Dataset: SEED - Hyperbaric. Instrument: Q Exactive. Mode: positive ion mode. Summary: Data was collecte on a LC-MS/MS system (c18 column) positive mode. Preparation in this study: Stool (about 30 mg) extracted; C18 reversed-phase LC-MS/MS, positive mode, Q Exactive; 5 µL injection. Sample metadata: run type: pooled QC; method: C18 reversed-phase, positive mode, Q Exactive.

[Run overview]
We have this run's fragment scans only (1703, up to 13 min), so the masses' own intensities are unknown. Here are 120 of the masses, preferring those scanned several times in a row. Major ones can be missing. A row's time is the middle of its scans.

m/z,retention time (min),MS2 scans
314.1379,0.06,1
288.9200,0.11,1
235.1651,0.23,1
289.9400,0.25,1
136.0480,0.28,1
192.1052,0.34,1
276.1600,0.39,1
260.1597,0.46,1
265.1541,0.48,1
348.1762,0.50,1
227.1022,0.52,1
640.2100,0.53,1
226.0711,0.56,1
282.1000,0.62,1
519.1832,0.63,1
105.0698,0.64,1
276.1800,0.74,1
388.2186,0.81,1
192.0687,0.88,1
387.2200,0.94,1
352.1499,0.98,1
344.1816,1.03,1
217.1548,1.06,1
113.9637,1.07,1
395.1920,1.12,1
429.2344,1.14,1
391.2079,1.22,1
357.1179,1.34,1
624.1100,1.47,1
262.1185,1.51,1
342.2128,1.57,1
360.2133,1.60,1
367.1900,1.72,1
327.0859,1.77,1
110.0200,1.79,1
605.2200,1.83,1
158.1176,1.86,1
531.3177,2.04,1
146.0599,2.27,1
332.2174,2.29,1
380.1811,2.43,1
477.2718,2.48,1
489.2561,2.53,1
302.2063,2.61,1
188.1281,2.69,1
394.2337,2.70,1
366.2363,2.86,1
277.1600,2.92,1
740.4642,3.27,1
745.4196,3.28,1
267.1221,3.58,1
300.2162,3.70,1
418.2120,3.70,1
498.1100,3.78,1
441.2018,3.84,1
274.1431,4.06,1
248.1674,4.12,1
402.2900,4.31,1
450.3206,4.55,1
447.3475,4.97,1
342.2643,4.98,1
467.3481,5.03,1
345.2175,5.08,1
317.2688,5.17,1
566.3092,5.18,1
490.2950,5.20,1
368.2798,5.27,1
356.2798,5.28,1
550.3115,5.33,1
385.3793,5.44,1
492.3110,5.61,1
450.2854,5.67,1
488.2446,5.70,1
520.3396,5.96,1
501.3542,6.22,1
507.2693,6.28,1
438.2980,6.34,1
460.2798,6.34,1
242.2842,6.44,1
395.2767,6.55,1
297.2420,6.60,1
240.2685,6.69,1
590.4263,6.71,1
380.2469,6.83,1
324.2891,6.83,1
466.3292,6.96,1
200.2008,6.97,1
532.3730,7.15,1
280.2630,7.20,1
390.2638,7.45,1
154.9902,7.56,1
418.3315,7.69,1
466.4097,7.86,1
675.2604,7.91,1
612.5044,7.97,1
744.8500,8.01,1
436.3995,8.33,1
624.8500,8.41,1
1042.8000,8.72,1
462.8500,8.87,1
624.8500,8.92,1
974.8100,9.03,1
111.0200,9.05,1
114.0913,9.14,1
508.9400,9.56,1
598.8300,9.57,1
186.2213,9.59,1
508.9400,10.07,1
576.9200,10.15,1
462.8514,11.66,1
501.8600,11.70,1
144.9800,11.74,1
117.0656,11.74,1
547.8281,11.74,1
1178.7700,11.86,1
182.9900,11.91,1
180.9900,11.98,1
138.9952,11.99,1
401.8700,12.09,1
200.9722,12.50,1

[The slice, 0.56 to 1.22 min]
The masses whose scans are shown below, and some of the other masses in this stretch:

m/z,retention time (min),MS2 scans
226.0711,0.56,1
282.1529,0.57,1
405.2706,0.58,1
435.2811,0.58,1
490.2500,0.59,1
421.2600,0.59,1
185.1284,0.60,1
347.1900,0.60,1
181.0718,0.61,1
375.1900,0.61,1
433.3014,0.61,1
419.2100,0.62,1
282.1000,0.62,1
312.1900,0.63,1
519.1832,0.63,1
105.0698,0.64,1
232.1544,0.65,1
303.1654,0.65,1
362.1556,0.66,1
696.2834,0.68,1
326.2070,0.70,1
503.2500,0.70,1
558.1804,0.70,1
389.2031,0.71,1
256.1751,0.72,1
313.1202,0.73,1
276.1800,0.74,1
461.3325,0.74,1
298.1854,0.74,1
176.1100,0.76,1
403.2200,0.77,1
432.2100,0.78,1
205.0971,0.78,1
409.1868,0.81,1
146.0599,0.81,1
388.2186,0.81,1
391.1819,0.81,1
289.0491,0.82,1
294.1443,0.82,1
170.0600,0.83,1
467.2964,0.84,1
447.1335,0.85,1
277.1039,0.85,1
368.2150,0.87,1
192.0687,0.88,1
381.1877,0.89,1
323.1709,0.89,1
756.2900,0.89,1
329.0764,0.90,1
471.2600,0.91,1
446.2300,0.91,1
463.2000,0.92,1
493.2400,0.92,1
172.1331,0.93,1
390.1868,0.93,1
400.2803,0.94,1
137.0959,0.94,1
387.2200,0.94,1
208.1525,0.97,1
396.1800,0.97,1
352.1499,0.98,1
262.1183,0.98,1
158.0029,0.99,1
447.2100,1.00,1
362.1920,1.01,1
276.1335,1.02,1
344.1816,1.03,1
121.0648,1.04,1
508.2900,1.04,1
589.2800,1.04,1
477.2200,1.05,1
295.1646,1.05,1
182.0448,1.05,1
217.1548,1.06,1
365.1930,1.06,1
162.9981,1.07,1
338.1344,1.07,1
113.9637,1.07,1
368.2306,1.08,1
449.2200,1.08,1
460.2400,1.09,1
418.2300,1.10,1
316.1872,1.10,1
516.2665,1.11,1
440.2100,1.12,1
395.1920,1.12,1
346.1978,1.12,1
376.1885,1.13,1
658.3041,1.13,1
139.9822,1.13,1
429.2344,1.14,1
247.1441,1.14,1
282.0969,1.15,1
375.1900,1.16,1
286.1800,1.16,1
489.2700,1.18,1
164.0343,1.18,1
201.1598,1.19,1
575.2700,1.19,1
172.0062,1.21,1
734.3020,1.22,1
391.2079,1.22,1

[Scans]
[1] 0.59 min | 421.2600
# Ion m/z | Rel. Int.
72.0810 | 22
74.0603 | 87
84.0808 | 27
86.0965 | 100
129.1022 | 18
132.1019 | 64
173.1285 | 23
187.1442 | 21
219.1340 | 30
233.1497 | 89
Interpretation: By mass alone: 173.1285 C8H17N2O2+, 132.1019 C6H14NO2+, 129.1022 C6H13N2O+, 86.0965 C5H12N+, 84.0808 C5H10N+, 74.0603 C3H8NO+, 72.0810 C4H10N+. Possible markers: 86.0965 (leucine or isoleucine immonium), 84.0808 (lysine or pipecolate immonium).

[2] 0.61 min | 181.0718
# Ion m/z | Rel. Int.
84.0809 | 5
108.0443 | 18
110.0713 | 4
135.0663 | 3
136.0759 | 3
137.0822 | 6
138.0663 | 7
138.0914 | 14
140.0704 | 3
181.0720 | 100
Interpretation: [M+H]+ of C7H8N4O2; best candidate, uncertain: Theobromine, Cn1cnc2c1c(=O)[nH]c(=O)n2C.
Peaks: 108.0443: C6H6NO+; 110.0713: C5H8N3+; 135.0663: C6H7N4+; 137.0822: C6H9N4+; 138.0663: C6H8N3O+; 181.0720: C7H9N4O2+ precursor
Candidates for C7H8N4O2 [M+H]+, with the chance of each: Theobromine, Cn1cnc2c1c(=O)[nH]c(=O)n2C 0.58; Paraxanthine, Cn1c(O)nc2ncn(C)c2c1=O 0.10; Cn1c(O)nc2c1cnc(=O)n2C (in silico) 0.03; none of these 0.29

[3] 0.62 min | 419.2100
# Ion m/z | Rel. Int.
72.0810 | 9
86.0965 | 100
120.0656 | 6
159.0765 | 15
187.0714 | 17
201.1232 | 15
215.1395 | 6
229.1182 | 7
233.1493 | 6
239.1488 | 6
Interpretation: By mass alone: 159.0765 C6H11N2O3+, 120.0656 C4H10NO3+, 86.0965 C5H12N+, 72.0810 C4H10N+. Possible markers: 86.0965 (leucine or isoleucine immonium).

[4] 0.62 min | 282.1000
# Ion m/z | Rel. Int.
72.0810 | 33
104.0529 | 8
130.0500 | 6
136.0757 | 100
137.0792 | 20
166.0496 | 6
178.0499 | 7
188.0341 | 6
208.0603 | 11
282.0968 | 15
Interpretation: By mass alone: 136.0757 C8H10NO+, 130.0500 C5H8NO3+, 72.0810 C4H10N+. Possible markers: 136.0757 (tyrosine immonium). Candidate ion formulas, none certain: C12H17N3O3P+ 0.77. Top candidate: [M+H]+ of C12H16N3O3P.

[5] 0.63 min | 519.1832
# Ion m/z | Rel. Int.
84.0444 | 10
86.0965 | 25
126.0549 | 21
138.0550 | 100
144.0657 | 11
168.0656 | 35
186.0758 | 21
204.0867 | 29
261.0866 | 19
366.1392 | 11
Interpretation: By mass alone: 168.0656 C8H10NO3+, 144.0657 C6H10NO3+, 138.0550 C7H8NO2+, 126.0549 C6H8NO2+, 86.0965 C5H12N+, 84.0444 C4H6NO+. Possible markers: 86.0965 (leucine or isoleucine immonium). Candidate ion formulas, none certain: C21H31N2O13+ 0.22.

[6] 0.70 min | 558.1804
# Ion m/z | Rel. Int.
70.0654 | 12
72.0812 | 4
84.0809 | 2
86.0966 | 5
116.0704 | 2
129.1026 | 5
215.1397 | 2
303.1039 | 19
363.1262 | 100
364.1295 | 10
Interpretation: By mass alone: 129.1026 C6H13N2O+, 70.0654 C4H8N+.

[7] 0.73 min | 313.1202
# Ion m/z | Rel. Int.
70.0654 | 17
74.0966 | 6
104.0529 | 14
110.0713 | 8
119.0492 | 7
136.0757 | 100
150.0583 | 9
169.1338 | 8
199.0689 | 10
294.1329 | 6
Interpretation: Tentatively Methionyl-tyrosine, CSCCC(N)C(=O)NC(Cc1ccc(O)cc1)C(=O)O or a related isomer (C14H20N2O4S, [M+H]+). Likely class: Carboxylic acids and derivatives.
Peaks: 70.0654: C4H8N+; 74.0966: C4H12N+; 104.0529: C4H10NS+; 119.0492: C8H7O+; 136.0757: C8H10NO+; 150.0583: C5H12NO2S+; 169.1338: C9H17N2O+

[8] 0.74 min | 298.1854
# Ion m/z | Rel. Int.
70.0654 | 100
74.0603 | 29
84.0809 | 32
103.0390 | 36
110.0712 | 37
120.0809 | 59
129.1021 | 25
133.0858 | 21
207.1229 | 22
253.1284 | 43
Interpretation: Ion formula C12H28NO7+; adduct and structure open. This scan alone may not settle the call.
Peaks: 103.0390: C4H7O3+; 133.0858: C6H13O3+; 207.1229: C9H19O5+; 253.1284: C10H21O7+

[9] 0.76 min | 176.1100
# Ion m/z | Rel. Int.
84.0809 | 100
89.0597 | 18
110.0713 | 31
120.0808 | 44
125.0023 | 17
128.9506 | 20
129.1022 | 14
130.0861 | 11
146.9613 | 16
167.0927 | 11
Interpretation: Ion C8H18NOS+, likely [M+H]+ of C8H17NOS; structure open. Much of the strong signal is not assigned to this ion.

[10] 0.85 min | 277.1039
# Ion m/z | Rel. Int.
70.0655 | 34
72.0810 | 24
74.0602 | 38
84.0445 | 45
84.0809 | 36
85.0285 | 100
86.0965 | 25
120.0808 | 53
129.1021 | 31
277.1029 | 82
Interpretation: By mass alone: 129.1021 C6H13N2O+, 86.0965 C5H12N+, 85.0285 C4H5O2+, 84.0809 C5H10N+, 84.0445 C4H6NO+, 74.0602 C3H8NO+, 72.0810 C4H10N+, 70.0655 C4H8N+. Possible markers: 86.0965 (leucine or isoleucine immonium), 84.0809 (lysine or pipecolate immonium), 84.0445 (glutamate or glutamine fragment). Candidate ion formulas, none certain: C11H13N6O3+ 0.27; C11H21N2O2S2+ 0.15.

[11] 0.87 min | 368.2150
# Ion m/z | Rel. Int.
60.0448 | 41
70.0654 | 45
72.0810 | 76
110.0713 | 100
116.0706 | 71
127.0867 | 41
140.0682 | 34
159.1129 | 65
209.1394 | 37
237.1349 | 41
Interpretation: By mass alone: 159.1129 C7H15N2O2+, 127.0867 C6H11N2O+, 116.0706 C5H10NO2+, 110.0713 C5H8N3+, 72.0810 C4H10N+, 70.0654 C4H8N+, 60.0448 C2H6NO+. Possible markers: 110.0713 (histidine immonium), 70.0654 (proline immonium).

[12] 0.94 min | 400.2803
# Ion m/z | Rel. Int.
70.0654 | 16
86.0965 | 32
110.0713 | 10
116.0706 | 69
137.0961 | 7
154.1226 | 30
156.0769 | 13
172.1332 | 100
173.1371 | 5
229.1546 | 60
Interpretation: Tentative composition C20H38N3O5+.
Peaks: 70.0654: C4H8N+; 86.0965: C5H12N+; 110.0713: C5H8N3+; 116.0706: C5H10NO2+; 137.0961: C9H13O+; 154.1226: C9H16NO+; 156.0769: C6H10N3O2+; 172.1332: C9H18NO2+; 229.1546: C11H21N2O3+
Candidates for C20H37N3O5 [M+H]+, with the chance of each: CC(C)(C)OC(=O)C(N)CCCC(N)C(=O)N1CCCC1C(=O)OC(C)(C)C 0.06; CC(C)(C)OC(=O)NCCCCC(N)C(=O)N1CCCC1C(=O)OC(C)(C)C 0.04; none of these 0.90

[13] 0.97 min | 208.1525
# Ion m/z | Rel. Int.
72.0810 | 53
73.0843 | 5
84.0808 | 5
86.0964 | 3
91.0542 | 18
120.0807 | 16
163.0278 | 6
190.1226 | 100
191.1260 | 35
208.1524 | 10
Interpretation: Ion C12H19N2O+, likely [M+H]+ of C12H18N2O; structure open. What was isolated is the M+1 isotope of that ion.

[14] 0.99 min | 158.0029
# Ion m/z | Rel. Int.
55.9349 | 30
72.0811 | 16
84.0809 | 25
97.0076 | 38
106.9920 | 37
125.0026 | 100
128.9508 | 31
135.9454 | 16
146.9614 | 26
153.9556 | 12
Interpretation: No annotation.

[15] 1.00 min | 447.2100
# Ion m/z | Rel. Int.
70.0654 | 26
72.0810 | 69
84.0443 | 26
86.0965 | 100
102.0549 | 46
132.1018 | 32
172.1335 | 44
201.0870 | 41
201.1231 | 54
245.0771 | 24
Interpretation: Ion C18H31N4O9+, likely [M+H]+ of C18H30N4O9; structure open.
Peaks: 70.0654: C4H8N+; 72.0810: C4H10N+; 84.0443: C4H6NO+; 86.0965: C5H12N+; 102.0549: C4H8NO2+; 132.1018: C6H14NO2+; 172.1335: C9H18NO2+; 201.0870: C8H13N2O4+; 201.1231: C9H17N2O3+; 245.0771: C9H13N2O6+

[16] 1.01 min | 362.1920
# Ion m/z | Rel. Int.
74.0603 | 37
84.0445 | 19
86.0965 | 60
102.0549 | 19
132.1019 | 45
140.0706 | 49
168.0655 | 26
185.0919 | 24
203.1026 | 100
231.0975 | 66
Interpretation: Ion C15H28N3O7+, likely [M+H]+ of C15H27N3O7; structure open. Likely class: Polypeptides.
Peaks: 74.0603: C3H8NO+; 84.0445: C4H6NO+; 86.0965: C5H12N+; 102.0549: C4H8NO2+; 132.1019: C6H14NO2+; 140.0706: C7H10NO2+; 168.0655: C8H10NO3+; 185.0919: C8H13N2O3+; 203.1026: C8H15N2O4+; 231.0975: C9H15N2O5+
Candidates for C15H27N3O7 [M+H]+, with the chance of each: Thr-Glu-Leu, CC(C)CC(NC(=O)C(CCC(=O)O)NC(=O)C(N)C(C)O)C(=O)O 0.25; Thr-Glu-Ile, CCC(C)C(NC(=O)C(CCC(=O)O)NC(=O)C(N)C(C)O)C(=O)O 0.09; none of these 0.66

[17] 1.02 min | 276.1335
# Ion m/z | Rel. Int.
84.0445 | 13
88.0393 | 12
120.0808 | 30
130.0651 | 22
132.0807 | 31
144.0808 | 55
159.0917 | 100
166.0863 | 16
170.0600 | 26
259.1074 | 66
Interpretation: Tentatively tryptophylalanine, CC(NC(=O)C(N)Cc1c[nH]c2ccccc12)C(=O)O or a related isomer (C14H17N3O3, [M+H]+). Likely class: Carboxylic acids and derivatives.
Peaks: 84.0445: C4H6NO+; 88.0393: C3H6NO2+; 120.0808: C8H10N+; 130.0651: C9H8N+; 132.0807: C9H10N+; 144.0808: C10H10N+; 159.0917: C10H11N2+; 166.0863: C9H12NO2+; 170.0600: C11H8NO+; 259.1074: C14H15N2O3+

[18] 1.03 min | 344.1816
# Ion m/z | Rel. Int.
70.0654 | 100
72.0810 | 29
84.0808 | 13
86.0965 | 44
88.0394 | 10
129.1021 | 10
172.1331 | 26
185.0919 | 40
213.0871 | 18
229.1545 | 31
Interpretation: Tentatively Asp-Pro-Ile, CCC(C)C(NC(=O)C1CCCN1C(=O)C(N)CC(=O)O)C(=O)O or a related isomer (C15H25N3O6, [M+H]+).
Peaks: 70.0654: C4H8N+; 72.0810: C4H10N+; 84.0808: C5H10N+; 86.0965: C5H12N+; 88.0394: C3H6NO2+; 129.1021: C6H13N2O+; 172.1331: C9H18NO2+; 185.0919: C8H13N2O3+; 213.0871: C9H13N2O4+; 229.1545: C11H21N2O3+
Candidates for C15H25N3O6 [M+H]+, with the chance of each: Asp-Pro-Ile, CCC(C)C(NC(=O)C1CCCN1C(=O)C(N)CC(=O)O)C(=O)O 0.20; Asp-Pro-Leu, CC(C)CC(NC(=O)C1CCCN1C(=O)C(N)CC(=O)O)C(=O)O 0.16; none of these 0.64

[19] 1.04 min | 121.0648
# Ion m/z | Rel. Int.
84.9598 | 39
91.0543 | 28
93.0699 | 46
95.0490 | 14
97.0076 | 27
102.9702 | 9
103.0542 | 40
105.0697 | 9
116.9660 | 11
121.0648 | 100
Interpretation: Ion formula C8H9O+; adduct and structure open. This scan alone may not settle the call.
Peaks: 91.0543: C7H7+; 93.0699: C7H9+; 95.0490: C6H7O+; 103.0542: C8H7+; 121.0648: C8H9O+ precursor

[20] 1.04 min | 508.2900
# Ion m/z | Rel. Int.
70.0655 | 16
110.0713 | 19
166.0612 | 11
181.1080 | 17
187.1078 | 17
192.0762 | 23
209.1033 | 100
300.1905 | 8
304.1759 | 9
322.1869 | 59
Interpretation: Ion C23H38N7O6+, likely [M+H]+ of C23H37N7O6; structure open.
Peaks: 70.0655: C4H8N+; 110.0713: C5H8N3+; 166.0612: C7H8N3O2+; 187.1078: C8H15N2O3+; 192.0762: C9H10N3O2+; 209.1033: C9H13N4O2+; 322.1869: C15H24N5O3+

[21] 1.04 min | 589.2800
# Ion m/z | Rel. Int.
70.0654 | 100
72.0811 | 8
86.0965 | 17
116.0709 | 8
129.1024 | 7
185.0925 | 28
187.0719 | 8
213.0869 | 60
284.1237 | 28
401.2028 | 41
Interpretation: Ion C24H41N6O11+, likely [M+H]+ of C24H40N6O11; structure open.
Peaks: 70.0654: C4H8N+; 72.0811: C4H10N+; 86.0965: C5H12N+; 116.0709: C5H10NO2+; 129.1024: C6H13N2O+; 185.0925: C8H13N2O3+; 213.0869: C9H13N2O4+; 284.1237: C12H18N3O5+

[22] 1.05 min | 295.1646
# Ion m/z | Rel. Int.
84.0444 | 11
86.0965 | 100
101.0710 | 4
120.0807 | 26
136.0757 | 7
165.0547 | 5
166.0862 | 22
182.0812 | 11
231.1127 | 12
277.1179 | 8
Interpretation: Tentatively H-Leu-Tyr-OH, CC(C)CC(N)C(=O)NC(Cc1ccc(O)cc1)C(=O)O or a related isomer (C15H22N2O4, [M+H]+).
Peaks: 84.0444: C4H6NO+; 86.0965: C5H12N+; 120.0807: C8H10N+; 136.0757: C8H10NO+; 165.0547: C9H9O3+; 166.0862: C9H12NO2+; 182.0812: C9H12NO3+; 231.1127: C13H15N2O2+

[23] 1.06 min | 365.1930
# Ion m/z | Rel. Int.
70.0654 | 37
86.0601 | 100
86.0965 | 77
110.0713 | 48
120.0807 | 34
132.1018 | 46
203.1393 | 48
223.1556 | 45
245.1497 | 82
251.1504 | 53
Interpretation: Ion C15H29N2O8+, likely [M+H]+ of C15H28N2O8; structure open. Likely class: Carboxylic acids and derivatives. This scan alone may not settle the call.
Peaks: 70.0654: C4H8N+; 86.0601: C4H8NO+; 86.0965: C5H12N+; 120.0807: C8H10N+; 132.1018: C6H14NO2+; 203.1393: C9H19N2O3+; 223.1556: C13H21NO2+•; 245.1497: C11H21N2O4+; 251.1504: C14H21NO3+•

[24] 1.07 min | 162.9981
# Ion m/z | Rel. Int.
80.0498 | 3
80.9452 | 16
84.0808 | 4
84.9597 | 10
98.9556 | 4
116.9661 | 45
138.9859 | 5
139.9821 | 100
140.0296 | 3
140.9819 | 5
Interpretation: Reads as inorganic or metal-containing ion.

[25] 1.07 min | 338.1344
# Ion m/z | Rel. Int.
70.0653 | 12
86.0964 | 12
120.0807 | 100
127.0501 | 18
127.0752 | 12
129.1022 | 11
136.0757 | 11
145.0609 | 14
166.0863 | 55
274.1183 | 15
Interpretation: [M+H]+ of C15H19N3O6; probably Gly-Asp-Phe, NCC(=O)NC(CC(=O)O)C(=O)NC(Cc1ccccc1)C(=O)O or a near isomer. Likely class: Carboxylic acids and derivatives.
Peaks: 70.0653: C4H8N+; 86.0964: C5H12N+; 120.0807: C8H10N+; 127.0501: C5H7N2O2+; 127.0752: C7H11O2+; 129.1022: C6H13N2O+; 136.0757: C8H10NO+; 145.0609: C5H9N2O3+; 166.0863: C9H12NO2+; 274.1183: C14H16N3O3+

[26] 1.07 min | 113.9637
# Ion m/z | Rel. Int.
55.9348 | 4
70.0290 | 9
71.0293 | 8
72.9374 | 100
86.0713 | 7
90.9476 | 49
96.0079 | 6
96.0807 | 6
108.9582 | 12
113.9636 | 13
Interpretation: Likely iron adduct ion: FeC2H4NO+.

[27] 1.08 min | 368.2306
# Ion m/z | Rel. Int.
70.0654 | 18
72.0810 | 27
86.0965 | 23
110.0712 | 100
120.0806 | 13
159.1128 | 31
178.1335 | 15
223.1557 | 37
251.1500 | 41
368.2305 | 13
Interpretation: By mass alone: 159.1128 C7H15N2O2+, 120.0806 C8H10N+, 110.0712 C5H8N3+, 86.0965 C5H12N+, 72.0810 C4H10N+, 70.0654 C4H8N+. Possible markers: 110.0712 (histidine immonium), 86.0965 (leucine or isoleucine immonium), 70.0654 (proline immonium).

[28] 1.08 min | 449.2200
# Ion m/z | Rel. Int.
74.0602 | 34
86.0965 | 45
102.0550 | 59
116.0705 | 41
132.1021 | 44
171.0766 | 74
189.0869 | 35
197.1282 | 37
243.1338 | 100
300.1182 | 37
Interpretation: By mass alone: 171.0766 C7H11N2O3+, 132.1021 C6H14NO2+, 116.0705 C5H10NO2+, 102.0550 C4H8NO2+, 86.0965 C5H12N+, 74.0602 C3H8NO+. Possible markers: 86.0965 (leucine or isoleucine immonium).

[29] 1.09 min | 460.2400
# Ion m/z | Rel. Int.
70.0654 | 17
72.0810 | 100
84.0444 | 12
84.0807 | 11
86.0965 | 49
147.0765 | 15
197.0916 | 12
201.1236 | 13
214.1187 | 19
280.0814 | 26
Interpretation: Ion C19H34N5O8+, likely [M+H]+ of C19H33N5O8; structure open.
Peaks: 70.0654: C4H8N+; 72.0810: C4H10N+; 84.0444: C4H6NO+; 84.0807: C5H10N+; 86.0965: C5H12N+; 147.0765: C5H11N2O3+; 197.0916: C9H13N2O3+; 201.1236: C9H17N2O3+; 214.1187: C9H16N3O3+

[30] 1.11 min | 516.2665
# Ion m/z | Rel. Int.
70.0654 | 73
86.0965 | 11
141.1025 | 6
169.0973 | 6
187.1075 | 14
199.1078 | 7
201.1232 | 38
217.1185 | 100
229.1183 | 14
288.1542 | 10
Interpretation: Tentatively CC(C)CC(N)C(=O)NC(CC(=O)O)C(=O)NC(C)C(=O)N1CCCC1C(=O)NC(C(=O)O)C(C)O or a related isomer (C22H37N5O9, [M+H]+). Likely class: Polypeptides.
Peaks: 70.0654: C4H8N+; 86.0965: C5H12N+; 141.1025: C7H13N2O+; 169.0973: C8H13N2O2+; 187.1075: C8H15N2O3+; 199.1078: C9H15N2O3+; 201.1232: C9H17N2O3+; 217.1185: C9H17N2O4+; 229.1183: C10H17N2O4+; 288.1542: C12H22N3O5+

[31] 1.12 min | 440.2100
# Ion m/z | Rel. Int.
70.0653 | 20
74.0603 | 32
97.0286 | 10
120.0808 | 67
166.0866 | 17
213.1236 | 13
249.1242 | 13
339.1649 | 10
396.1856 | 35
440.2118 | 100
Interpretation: Ion C17H31N5NaO7+, likely [M+Na]+ of C17H31N5O7; structure open. Another ion of the same compound would help confirm this.
Peaks: 70.0653: C4H8N+; 74.0603: C3H8NO+; 97.0286: C5H5O2+; 120.0808: C8H10N+; 166.0866: C9H12NO2+; 213.1236: C10H17N2O3+; 396.1856: C15H27N5NaO6+; 440.2118: C17H31N5NaO7+ precursor

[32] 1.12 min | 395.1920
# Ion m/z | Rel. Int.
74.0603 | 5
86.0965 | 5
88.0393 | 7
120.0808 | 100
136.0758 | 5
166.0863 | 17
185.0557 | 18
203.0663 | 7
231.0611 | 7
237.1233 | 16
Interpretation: Ion C18H27N4O6+, likely [M+H]+ of C18H26N4O6; structure open. This scan alone may not settle the call.
Peaks: 74.0603: C3H8NO+; 86.0965: C5H12N+; 88.0393: C3H6NO2+; 120.0808: C8H10N+; 136.0758: C8H10NO+; 166.0863: C9H12NO2+; 185.0557: C7H9N2O4+; 203.0663: C7H11N2O5+; 231.0611: C8H11N2O6+; 237.1233: C12H17N2O3+

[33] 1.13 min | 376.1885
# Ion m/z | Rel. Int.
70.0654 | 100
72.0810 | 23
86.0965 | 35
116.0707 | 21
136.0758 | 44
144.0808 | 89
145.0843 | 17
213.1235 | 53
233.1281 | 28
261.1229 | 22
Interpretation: Tentatively Tyr-Pro-Pro, NC(Cc1ccc(O)cc1)C(=O)N1CCCC1C(=O)N1CCCC1C(=O)O or a related isomer (C19H25N3O5, [M+H]+). Likely class: Polypeptides.
Peaks: 70.0654: C4H8N+; 72.0810: C4H10N+; 86.0965: C5H12N+; 116.0707: C5H10NO2+; 136.0758: C8H10NO+; 144.0808: C10H10N+; 213.1235: C10H17N2O3+; 233.1281: C13H17N2O2+; 261.1229: C14H17N2O3+

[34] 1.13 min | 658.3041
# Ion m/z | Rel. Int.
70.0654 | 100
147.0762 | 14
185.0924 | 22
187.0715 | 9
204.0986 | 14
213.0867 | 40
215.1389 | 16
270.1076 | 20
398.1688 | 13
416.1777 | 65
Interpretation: Tentatively CC(C)CC(NC(=O)C(N)CCC(=O)O)C(=O)N1CCCC1C(=O)NC(CC(=O)O)C(=O)NCC(=O)NC(CCC(N)=O)C(=O)O or a related isomer (C27H43N7O12, [M+H]+). Likely class: Polypeptides.
Peaks: 70.0654: C4H8N+; 147.0762: C5H11N2O3+; 185.0924: C8H13N2O3+; 187.0715: C7H11N2O4+; 213.0867: C9H13N2O4+; 215.1389: C10H19N2O3+; 270.1076: C11H16N3O5+
Candidates for C27H43N7O12 [M+H]+, with the chance of each: CC(C)CC(NC(=O)C(N)CCC(=O)O)C(=O)N1CCCC1C(=O)NC(CC(=O)O)C(=O)NCC(=O)NC(CCC(N)=O)C(=O)O 0.38; CCC(C)C(NC(=O)C(N)CCC(=O)O)C(=O)N1CCCC1C(=O)NC(CC(=O)O)C(=O)NCC(=O)NC(CCC(N)=O)C(=O)O (in silico) 0.07; none of these 0.55

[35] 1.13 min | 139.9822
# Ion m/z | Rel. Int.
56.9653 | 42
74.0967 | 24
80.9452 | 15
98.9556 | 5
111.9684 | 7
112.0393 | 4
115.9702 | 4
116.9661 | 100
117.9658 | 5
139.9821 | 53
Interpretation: Reads as inorganic or metal-containing ion.

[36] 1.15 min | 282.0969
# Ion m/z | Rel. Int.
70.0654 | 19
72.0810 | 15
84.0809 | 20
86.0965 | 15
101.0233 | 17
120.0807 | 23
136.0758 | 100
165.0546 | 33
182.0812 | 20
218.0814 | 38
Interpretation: Likely O=C(O)CCC(=O)NC(Cc1ccc(O)cc1)C(=O)O (C13H15NO6, [M+H]+).
Peaks: 70.0654: C4H8N+; 72.0810: C4H10N+; 84.0809: C5H10N+; 86.0965: C5H12N+; 101.0233: C4H5O3+ from *C(=O)CCC(=O)O; 120.0807: C8H10N+ phenylalanine immonium; 136.0758: C8H10NO+ tyrosine immonium; 165.0546: C9H9O3+ from *C(Cc1ccc(O)cc1)C(=O)O; 182.0812: C9H12NO3+ from *NC(Cc1ccc(O)cc1)C(=O)O; 218.0814: C12H12NO3+
Candidates for C13H15NO6 [M+H]+, with the chance of each: O=C(O)CCC(=O)NC(Cc1ccc(O)cc1)C(=O)O 0.71; none of these 0.29

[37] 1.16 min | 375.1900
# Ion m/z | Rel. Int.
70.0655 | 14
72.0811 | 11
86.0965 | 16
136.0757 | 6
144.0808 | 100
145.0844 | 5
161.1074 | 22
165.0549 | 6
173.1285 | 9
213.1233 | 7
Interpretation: By mass alone: 173.1285 C8H17N2O2+, 161.1074 C10H13N2+, 144.0808 C10H10N+, 136.0757 C8H10NO+, 86.0965 C5H12N+, 72.0811 C4H10N+, 70.0655 C4H8N+. Possible markers: 86.0965 (leucine or isoleucine immonium). Candidate ion formulas, none certain: C20H27N2O5+ 0.12.

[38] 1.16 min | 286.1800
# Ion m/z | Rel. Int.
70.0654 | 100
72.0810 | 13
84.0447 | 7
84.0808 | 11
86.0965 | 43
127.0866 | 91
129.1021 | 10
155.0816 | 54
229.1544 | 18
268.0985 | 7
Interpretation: By mass alone: 86.0965 C5H12N+, 84.0808 C5H10N+, 84.0447 C4H6NO+, 72.0810 C4H10N+, 70.0654 C4H8N+. Possible markers: 86.0965 (leucine or isoleucine immonium), 70.0654 (proline immonium).

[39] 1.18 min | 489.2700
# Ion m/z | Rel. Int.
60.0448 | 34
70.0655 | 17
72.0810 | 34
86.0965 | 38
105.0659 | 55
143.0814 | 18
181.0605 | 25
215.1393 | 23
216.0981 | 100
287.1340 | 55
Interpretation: Tentative composition C25H37N4O6+. This spectrum alone may not be enough to confirm it.
Peaks: 60.0448: C2H6NO+; 70.0655: C4H8N+; 72.0810: C4H10N+; 86.0965: C5H12N+; 105.0659: C3H9N2O2+; 143.0814: C6H11N2O2+; 181.0605: C8H9N2O3+; 215.1393: C10H19N2O3+; 216.0981: C8H14N3O4+; 287.1340: C11H19N4O5+

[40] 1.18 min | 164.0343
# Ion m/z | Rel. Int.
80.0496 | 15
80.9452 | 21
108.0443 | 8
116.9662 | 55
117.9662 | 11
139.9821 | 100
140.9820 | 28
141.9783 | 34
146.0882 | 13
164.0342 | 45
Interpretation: Tentative composition C8H6NO3+. This scan alone may not settle the call. Much of the strong signal is not assigned to this ion.

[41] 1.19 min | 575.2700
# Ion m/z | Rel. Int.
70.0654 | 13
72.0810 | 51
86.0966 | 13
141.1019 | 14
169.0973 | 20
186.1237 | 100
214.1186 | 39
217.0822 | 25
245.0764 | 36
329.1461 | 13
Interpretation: Ion C23H39N6O11+, likely [M+H]+ of C23H38N6O11; structure open.
Peaks: 70.0654: C4H8N+; 72.0810: C4H10N+; 86.0966: C5H12N+; 141.1019: C7H13N2O+; 169.0973: C8H13N2O2+; 186.1237: C8H16N3O2+; 214.1186: C9H16N3O3+; 217.0822: C8H13N2O5+; 245.0764: C9H13N2O6+; 329.1461: C13H21N4O6+
Candidates for C23H38N6O11 [M+H]+, with the chance of each: CC(C)C(NC(=O)C(CCC(=O)O)NC(=O)C(CC(=O)O)NC(=O)C(NC(=O)C(N)CC(N)=O)C(C)C)C(=O)O (in silico) 0.21; none of these 0.79

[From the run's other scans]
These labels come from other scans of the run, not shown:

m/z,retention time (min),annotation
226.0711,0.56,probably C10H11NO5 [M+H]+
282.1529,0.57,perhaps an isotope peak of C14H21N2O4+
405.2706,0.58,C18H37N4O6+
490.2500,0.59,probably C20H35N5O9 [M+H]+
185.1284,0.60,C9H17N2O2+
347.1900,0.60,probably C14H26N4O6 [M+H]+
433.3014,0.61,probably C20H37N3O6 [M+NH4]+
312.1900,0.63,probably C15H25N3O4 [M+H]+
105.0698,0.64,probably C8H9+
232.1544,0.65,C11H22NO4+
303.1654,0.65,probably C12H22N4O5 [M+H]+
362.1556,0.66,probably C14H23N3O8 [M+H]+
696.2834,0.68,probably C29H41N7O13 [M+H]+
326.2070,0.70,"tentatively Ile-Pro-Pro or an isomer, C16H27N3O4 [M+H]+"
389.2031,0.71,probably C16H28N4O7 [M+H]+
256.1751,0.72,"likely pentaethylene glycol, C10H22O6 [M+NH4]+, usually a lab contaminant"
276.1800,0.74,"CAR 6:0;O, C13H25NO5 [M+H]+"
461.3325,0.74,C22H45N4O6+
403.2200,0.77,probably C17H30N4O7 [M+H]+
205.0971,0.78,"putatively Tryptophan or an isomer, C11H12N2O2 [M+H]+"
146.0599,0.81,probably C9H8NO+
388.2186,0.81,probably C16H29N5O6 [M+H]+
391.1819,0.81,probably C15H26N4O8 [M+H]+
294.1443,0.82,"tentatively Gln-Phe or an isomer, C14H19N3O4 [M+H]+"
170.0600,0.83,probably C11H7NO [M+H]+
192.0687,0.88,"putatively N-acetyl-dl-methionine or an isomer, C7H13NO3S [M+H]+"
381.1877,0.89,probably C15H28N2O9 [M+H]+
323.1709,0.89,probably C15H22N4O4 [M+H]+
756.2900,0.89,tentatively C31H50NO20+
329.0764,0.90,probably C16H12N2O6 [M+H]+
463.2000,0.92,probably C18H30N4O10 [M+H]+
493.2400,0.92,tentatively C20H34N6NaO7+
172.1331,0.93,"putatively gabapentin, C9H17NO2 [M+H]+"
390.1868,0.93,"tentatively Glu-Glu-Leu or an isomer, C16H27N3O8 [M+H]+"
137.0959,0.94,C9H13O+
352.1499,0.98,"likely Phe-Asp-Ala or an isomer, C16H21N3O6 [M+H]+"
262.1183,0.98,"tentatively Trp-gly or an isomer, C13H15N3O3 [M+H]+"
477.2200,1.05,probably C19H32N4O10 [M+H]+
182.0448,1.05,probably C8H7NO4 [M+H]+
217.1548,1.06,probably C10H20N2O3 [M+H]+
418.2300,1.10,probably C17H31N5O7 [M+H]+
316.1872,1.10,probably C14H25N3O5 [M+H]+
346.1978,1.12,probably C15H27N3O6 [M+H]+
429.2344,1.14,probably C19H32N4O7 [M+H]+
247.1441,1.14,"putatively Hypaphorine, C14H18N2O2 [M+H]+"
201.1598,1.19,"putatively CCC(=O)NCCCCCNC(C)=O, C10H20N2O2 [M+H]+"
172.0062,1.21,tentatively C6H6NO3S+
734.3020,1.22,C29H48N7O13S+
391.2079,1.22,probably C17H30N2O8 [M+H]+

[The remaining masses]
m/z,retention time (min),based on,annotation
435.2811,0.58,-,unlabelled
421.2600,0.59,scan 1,unlabelled
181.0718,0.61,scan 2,"tentatively Theobromine, C7H8N4O2 [M+H]+"
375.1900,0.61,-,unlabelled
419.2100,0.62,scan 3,unlabelled
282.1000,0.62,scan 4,unlabelled
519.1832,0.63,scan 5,unlabelled
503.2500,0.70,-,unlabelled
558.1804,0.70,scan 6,unlabelled
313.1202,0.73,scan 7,"tentatively Methionyl-tyrosine or an isomer, C14H20N2O4S [M+H]+"
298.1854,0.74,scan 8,probably C12H28NO7+
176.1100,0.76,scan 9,probably C8H17NOS [M+H]+ (the spectrum may be mixed)
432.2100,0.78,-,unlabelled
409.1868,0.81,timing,probably [2M+H]+ of the molecule that gives 205.0971 (putatively Tryptophan or an isomer)
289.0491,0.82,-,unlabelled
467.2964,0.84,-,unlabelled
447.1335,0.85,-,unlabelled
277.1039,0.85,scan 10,unlabelled
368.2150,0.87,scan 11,unlabelled
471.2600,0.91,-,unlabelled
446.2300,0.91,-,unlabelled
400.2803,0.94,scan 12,tentatively C20H38N3O5+
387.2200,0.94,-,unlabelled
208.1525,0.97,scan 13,perhaps an isotope peak of C12H19N2O+
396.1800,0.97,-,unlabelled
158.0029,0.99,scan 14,unlabelled
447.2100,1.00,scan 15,probably C18H30N4O9 [M+H]+
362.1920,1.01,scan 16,probably C15H27N3O7 [M+H]+
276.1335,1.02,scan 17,"tentatively tryptophylalanine or an isomer, C14H17N3O3 [M+H]+"
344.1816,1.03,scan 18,"tentatively Asp-Pro-Ile or an isomer, C15H25N3O6 [M+H]+"
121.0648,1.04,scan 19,probably C8H9O+
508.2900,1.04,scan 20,probably C23H37N7O6 [M+H]+
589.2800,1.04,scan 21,probably C24H40N6O11 [M+H]+
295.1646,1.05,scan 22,"tentatively H-Leu-Tyr-OH or an isomer, C15H22N2O4 [M+H]+"
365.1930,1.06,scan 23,probably C15H28N2O8 [M+H]+
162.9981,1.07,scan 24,probably an inorganic or metal-containing ion
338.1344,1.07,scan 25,"likely Gly-Asp-Phe or an isomer, C15H19N3O6 [M+H]+"
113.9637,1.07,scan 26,probably an iron adduct ion
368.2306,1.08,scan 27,unlabelled
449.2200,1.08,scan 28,unlabelled
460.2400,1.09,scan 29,probably C19H33N5O8 [M+H]+
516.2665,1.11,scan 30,"tentatively CC(C)CC(N)C(=O)NC(CC(=O)O)C(=O)NC(C)C(=O)N1CCCC1C(=O)NC(C(=O)O)C(C)O or an isomer, C22H37N5O9 [M+H]+"
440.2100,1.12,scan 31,probably C17H31N5O7 [M+Na]+
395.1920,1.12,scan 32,probably C18H26N4O6 [M+H]+
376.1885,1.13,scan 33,"tentatively Tyr-Pro-Pro or an isomer, C19H25N3O5 [M+H]+"
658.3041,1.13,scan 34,"tentatively CC(C)CC(NC(=O)C(N)CCC(=O)O)C(=O)N1CCCC1C(=O)NC(CC(=O)O)C(=O)NCC(=O)NC(CCC(N)=O)C(=O)O or an isomer, C27H43N7O12 [M+H]+"
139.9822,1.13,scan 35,probably an inorganic or metal-containing ion
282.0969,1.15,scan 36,"likely O=C(O)CCC(=O)NC(Cc1ccc(O)cc1)C(=O)O, C13H15NO6 [M+H]+"
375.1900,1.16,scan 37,unlabelled
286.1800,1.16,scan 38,unlabelled
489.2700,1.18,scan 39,tentatively C25H37N4O6+
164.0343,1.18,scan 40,tentatively C8H6NO3+ (the spectrum may be mixed)
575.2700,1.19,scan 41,probably C23H38N6O11 [M+H]+

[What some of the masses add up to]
- At 0.78 min, 2 masses probably come from one molecule, putatively Tryptophan or an isomer (C11H12N2O2): 205.0971 [M+H]+ and 409.1868 [2M+H]+.